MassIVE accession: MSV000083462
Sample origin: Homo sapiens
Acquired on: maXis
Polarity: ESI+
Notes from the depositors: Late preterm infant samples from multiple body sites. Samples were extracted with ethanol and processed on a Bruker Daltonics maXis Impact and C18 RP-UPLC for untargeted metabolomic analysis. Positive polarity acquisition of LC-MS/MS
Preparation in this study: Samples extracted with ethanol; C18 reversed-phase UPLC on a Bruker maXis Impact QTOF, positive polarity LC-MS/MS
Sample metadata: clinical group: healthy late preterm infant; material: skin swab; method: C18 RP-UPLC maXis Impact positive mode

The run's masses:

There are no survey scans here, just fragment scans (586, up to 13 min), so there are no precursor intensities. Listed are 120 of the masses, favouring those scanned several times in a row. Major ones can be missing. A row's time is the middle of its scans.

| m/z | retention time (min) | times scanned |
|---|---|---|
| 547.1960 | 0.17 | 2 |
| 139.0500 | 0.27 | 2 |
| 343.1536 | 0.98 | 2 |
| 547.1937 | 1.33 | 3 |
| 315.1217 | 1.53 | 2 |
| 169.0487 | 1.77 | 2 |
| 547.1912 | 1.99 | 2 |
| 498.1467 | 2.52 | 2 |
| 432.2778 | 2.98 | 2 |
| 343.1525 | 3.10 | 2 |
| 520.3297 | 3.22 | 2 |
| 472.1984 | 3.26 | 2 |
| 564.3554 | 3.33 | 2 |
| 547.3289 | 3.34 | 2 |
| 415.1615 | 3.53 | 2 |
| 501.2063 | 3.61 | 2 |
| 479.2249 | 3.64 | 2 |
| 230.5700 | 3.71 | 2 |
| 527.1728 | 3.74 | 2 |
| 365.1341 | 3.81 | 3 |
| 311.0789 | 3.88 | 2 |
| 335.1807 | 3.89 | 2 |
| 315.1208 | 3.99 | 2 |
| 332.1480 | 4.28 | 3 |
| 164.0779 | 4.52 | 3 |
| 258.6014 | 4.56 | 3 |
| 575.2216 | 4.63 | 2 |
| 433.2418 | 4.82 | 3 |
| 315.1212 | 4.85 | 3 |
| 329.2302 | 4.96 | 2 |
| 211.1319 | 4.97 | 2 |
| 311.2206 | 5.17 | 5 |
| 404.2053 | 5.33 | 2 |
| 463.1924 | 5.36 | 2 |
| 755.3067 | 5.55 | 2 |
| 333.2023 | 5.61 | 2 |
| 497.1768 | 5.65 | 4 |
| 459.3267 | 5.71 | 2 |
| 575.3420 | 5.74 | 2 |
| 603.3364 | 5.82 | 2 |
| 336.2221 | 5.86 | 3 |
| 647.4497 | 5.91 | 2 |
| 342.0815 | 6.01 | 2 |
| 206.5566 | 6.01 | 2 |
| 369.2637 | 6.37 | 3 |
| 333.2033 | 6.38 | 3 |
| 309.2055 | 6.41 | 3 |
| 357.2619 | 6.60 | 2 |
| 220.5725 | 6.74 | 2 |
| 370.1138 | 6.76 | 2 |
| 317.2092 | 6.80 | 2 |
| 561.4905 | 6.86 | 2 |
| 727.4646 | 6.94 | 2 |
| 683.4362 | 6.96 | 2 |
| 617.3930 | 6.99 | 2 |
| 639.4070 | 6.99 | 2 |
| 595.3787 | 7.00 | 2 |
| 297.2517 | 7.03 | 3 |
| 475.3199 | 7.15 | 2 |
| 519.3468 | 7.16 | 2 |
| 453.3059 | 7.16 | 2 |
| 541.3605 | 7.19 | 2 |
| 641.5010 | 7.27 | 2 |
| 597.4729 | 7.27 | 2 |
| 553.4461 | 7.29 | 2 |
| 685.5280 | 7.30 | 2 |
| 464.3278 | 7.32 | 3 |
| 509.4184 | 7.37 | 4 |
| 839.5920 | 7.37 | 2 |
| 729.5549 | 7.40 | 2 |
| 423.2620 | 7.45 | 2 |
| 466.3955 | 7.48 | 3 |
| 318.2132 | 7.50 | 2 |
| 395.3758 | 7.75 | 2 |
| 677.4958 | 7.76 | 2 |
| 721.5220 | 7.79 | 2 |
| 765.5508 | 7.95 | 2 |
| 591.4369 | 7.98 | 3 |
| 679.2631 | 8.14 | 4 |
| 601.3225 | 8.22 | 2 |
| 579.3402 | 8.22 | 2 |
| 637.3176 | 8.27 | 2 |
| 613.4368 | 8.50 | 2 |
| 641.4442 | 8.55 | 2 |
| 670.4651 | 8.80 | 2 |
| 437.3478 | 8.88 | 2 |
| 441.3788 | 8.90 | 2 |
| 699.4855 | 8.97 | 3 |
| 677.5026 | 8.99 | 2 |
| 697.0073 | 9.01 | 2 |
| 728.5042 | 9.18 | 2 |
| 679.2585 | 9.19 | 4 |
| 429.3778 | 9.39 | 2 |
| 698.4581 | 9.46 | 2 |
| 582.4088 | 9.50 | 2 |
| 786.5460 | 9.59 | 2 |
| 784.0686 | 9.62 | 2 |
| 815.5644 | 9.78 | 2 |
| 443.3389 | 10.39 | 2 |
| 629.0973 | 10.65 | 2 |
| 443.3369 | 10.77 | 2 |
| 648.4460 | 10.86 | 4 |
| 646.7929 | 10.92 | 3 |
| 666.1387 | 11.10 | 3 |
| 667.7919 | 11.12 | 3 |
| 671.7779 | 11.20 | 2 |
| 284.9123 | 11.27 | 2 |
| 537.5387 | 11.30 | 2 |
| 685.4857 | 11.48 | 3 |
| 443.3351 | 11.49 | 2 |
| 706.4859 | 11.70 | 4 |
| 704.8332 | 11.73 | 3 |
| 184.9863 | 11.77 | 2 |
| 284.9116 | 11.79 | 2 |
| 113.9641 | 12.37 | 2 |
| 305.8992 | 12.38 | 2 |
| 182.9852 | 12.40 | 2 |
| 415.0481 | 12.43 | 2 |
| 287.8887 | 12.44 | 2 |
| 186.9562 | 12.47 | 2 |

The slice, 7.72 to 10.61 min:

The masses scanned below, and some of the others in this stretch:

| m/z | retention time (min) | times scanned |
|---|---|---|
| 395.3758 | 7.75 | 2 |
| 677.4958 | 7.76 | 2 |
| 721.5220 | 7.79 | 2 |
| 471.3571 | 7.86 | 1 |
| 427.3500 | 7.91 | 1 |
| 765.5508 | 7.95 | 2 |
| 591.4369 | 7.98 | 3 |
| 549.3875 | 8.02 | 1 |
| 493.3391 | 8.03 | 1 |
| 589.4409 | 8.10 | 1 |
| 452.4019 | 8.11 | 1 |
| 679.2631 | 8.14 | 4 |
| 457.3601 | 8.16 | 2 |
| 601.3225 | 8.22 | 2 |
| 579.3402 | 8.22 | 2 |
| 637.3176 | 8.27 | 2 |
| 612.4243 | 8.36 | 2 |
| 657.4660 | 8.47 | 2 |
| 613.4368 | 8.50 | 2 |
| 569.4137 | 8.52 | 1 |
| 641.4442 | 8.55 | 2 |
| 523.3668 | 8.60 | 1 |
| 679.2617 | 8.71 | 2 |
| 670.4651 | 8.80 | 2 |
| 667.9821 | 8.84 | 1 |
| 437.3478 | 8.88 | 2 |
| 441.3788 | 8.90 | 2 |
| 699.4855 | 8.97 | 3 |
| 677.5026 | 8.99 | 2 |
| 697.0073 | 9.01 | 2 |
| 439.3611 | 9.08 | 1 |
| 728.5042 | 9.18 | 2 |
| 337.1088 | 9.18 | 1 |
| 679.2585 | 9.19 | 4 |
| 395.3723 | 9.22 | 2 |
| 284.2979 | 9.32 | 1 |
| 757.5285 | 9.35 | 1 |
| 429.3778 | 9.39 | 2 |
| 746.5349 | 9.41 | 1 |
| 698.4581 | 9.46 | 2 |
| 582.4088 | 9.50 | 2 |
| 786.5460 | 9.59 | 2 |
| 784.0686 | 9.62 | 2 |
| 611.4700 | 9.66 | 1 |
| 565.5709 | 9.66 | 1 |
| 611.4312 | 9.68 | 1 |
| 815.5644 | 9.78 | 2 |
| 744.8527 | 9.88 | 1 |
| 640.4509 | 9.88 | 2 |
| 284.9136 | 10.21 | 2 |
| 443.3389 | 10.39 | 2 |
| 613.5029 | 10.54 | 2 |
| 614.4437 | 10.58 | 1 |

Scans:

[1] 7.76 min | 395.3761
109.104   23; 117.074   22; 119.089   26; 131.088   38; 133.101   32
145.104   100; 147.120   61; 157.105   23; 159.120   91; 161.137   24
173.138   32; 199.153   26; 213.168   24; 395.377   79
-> No confident formula. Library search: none.

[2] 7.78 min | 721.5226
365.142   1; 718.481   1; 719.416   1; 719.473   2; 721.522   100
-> Ion formula probably C40H74NaO9+. This ion alone may not settle the call.

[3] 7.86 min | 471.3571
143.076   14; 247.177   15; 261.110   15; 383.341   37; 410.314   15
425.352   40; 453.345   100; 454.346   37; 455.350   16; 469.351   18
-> Ion formula probably C29H47N2O3+. This scan alone may not settle the call.
Fragment ions: 383.341: C26H43N2+ (C3H4O3 lost) | 425.352: C28H45N2O+ (CH2O2 lost) | 453.345: C29H45N2O2+ (H2O lost)

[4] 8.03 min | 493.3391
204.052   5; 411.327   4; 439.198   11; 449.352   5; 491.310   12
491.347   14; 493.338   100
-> Ion formula probably C29H46N2NaO3+. This ion alone may not settle the call.

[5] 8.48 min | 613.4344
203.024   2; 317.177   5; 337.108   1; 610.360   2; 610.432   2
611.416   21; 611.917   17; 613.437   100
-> Ion formula probably C32H62NaO9+. This ion alone may not settle the call.

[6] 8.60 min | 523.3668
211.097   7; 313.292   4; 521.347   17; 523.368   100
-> Ion formula probably C28H52NaO7+. This scan alone may not settle the call.

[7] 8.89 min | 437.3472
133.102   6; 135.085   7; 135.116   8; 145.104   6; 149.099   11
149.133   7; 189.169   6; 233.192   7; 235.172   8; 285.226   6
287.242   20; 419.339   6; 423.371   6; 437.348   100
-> The ion is C30H45O2+. This scan alone may not settle the call.

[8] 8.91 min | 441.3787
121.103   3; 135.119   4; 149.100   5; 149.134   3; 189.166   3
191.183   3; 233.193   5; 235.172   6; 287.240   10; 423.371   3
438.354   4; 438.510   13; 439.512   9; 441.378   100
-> Ion formula probably C30H49O2+. This scan alone may not settle the call.

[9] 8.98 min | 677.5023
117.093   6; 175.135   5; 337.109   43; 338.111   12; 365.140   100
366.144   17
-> Ion formula probably C37H70N2NaO7+. This scan alone may not settle the call.

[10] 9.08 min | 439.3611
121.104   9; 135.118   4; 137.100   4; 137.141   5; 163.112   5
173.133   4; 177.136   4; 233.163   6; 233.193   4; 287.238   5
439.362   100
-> The ion is C30H47O2+. This scan alone may not settle the call.

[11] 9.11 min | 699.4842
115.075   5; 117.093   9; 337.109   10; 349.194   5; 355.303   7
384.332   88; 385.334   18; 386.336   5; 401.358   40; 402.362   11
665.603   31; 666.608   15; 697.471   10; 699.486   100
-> Ion formula probably C38H69NO8P+. The selected precursor is its M+1 isotope peak.

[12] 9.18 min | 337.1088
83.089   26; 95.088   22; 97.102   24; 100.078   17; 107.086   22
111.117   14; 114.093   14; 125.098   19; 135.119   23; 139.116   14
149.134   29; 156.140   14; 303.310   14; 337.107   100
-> Ion formula probably C18H18NaO5+. This scan alone may not settle the call.

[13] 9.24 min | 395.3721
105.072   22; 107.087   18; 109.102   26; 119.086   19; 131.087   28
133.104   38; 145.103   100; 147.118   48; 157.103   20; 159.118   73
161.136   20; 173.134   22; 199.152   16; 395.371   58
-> Ion formula probably C29H47+. This scan alone may not settle the call.
Chance of each structure: Ikshusterol, CCC(CCC(C)C1CCC2C3C(O)C=C4CC(O)CCC4(C)C3CCC12C)C(C)C as [M+H-2H2O]+ 13% | Stigmast-4-ene-3,6-diol, CCC(CCC(C)C1CCC2C3CC(O)C4=CC(O)CCC4(C)C3CCC12C)C(C)C as [M+H-2H2O]+ 3% | CCC(CCC(C)C1CCC2C3C=CC4=CC=CCC4(C)C3CCC12C)C(C)C as [M+H]+ 3% | none of these 81%
Fragment ions: 107.087: C8H11+ | 109.102: C8H13+ | 119.086: C9H11+ | 131.087: C10H11+ | 145.103: C11H13+ | 147.118: C11H15+ | 159.118: C12H15+ | 173.134: C13H17+ | 395.371: C29H47+ (precursor)

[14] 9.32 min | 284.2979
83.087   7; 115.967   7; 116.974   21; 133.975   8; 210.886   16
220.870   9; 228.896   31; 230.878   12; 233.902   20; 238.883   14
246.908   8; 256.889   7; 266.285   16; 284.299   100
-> Reads as inorganic or metal-containing ion.

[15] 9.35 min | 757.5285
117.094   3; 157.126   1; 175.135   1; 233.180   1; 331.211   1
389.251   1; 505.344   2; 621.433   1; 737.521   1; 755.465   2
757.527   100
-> Ion formula probably C42H75N2NaO6P+. This ion alone may not settle the call.

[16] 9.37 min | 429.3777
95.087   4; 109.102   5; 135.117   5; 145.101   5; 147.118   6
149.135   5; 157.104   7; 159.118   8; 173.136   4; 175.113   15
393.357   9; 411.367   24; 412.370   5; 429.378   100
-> [M+H]+ of C29H48O2; a weak lead is CCC(CCC(C)C1CCC2C3C(=O)C=C4CC(O)CCC4(C)C3CCC12C)C(C)C or something close to it.
Chance of each structure for C29H48O2 [M+H]+: CCC(CCC(C)C1CCC2C3C(=O)C=C4CC(O)CCC4(C)C3CCC12C)C(C)C 24% | 6alpha-hydroxystigmast-4-en-3-one, CCC(CCC(C)C1CCC2C3CC(O)C4=CC(=O)CCC4(C)C3CCC12C)C(C)C 10% | CCC(CCC(C)C1CCC2C3C(C=O)=C4CC(O)CCC4(C)C3CCC12C)C(C)C 5% | none of these 61%
Fragment ions: 95.087: C7H11+ | 109.102: C8H13+ | 135.117: C10H15+ | 145.101: C11H13+ | 147.118: C11H15+ | 159.118: C12H15+ | 175.113: C12H15O+ | 393.357: C29H45+ (2 H2O lost) | 411.367: C29H47O+ (H2O lost) | 429.378: C29H49O2+ (precursor)

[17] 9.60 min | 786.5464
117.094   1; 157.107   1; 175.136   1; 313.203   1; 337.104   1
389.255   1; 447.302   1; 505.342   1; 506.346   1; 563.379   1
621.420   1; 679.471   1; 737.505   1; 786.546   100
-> Ion formula probably C44H78NNaO7P+. This ion alone may not settle the call.

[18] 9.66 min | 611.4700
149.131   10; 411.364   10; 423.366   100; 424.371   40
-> Ion C39H63O5+, likely [M+H]+ of C39H62O5; structure open. This scan alone may not settle the call.
Fragment ions: 149.131: C11H17+ | 411.364: C29H47O+ | 423.366: C30H47O+ (C9H16O4 lost)

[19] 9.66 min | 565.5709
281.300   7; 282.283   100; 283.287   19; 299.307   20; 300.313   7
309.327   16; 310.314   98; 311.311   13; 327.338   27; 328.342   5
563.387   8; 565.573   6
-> [M+H]+ of C36H72N2O2; probably N-[2-(hexadecanoylamino)ethyl]octadecanamide, CCCCCCCCCCCCCCCCCC(=O)NCCNC(=O)CCCCCCCCCCCCCCC or a near isomer.
Fragment ions: 282.283: C18H36NO+ | 299.307: C18H39N2O+ | 309.327: C20H41N2+ | 310.314: C20H40NO+ | 327.338: C20H43N2O+ | 565.573: C36H73N2O2+ (precursor)

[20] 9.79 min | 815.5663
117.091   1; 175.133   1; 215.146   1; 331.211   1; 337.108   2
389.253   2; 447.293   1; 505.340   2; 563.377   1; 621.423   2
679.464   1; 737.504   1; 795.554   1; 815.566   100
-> Ion formula probably C46H81NaO8P+. This ion alone may not settle the call.

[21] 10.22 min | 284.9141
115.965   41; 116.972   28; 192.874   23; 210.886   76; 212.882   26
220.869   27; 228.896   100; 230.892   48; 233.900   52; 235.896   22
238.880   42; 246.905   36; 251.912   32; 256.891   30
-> Reads as inorganic or metal-containing ion.

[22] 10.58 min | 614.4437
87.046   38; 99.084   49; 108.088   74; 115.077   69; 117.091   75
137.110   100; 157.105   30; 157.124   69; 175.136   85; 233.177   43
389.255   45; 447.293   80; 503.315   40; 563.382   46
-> Small ions: 157.124 C9H17O2+, 115.077 C6H11O2+, 87.046 C4H7O2+. No confident formula. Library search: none.

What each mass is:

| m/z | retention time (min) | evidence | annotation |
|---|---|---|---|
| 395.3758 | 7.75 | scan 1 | not assigned |
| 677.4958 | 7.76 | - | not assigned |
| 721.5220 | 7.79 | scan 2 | tentatively C40H74NaO9+ |
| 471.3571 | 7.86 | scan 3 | tentatively C29H47N2O3+ |
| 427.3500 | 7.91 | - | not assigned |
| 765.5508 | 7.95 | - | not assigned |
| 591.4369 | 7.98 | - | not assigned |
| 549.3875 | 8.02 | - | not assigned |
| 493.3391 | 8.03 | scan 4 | tentatively C29H46N2NaO3+ |
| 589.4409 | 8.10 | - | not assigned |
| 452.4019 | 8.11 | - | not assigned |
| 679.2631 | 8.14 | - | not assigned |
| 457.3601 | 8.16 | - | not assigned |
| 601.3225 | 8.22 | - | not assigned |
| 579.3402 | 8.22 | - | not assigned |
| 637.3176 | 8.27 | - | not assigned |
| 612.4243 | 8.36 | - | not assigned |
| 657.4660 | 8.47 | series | likely an ethoxylated polymer, in a series with steps of C2H4O |
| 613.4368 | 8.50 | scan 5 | tentatively C32H62NaO9+, in a PEG-type series, so probably a contaminant |
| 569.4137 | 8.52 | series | likely an ethoxylated polymer, in a series with steps of C2H4O |
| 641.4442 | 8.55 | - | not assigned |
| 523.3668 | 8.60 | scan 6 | tentatively C28H52NaO7+ |
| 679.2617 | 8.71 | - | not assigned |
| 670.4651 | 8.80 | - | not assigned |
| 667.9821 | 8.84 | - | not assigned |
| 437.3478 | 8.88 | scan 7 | probably C30H45O2+ |
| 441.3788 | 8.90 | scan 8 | tentatively C30H49O2+ |
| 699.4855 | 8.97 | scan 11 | perhaps an isotope peak of C38H69NO8P+ |
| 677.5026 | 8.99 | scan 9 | tentatively C37H70N2NaO7+ |
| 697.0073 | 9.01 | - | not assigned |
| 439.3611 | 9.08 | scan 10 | probably C30H47O2+ |
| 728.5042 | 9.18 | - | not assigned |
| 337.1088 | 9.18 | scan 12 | tentatively C18H18NaO5+ |
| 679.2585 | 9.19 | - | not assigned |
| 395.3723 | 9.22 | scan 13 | tentatively C29H47+ |
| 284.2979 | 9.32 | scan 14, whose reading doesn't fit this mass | not assigned |
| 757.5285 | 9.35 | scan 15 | tentatively C42H75N2NaO6P+ |
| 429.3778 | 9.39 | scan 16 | tentatively CCC(CCC(C)C1CCC2C3C(=O)C=C4CC(O)CCC4(C)C3CCC12C)C(C)C or an isomer, C29H48O2 [M+H]+ |
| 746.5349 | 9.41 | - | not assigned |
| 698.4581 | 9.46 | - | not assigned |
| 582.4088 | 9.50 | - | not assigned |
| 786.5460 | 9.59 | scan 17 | tentatively C44H78NNaO7P+ |
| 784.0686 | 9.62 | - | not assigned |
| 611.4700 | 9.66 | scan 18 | probably C39H62O5 [M+H]+ |
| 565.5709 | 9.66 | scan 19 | likely N-[2-(hexadecanoylamino)ethyl]octadecanamide or an isomer, C36H72N2O2 [M+H]+, usually a lab contaminant |
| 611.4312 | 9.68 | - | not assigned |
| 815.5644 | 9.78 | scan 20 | tentatively C46H81NaO8P+ |
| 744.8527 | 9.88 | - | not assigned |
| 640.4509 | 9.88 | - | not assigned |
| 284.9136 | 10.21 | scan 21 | probably an inorganic or metal-containing ion |
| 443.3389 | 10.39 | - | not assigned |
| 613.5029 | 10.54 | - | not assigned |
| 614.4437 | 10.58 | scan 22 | not assigned |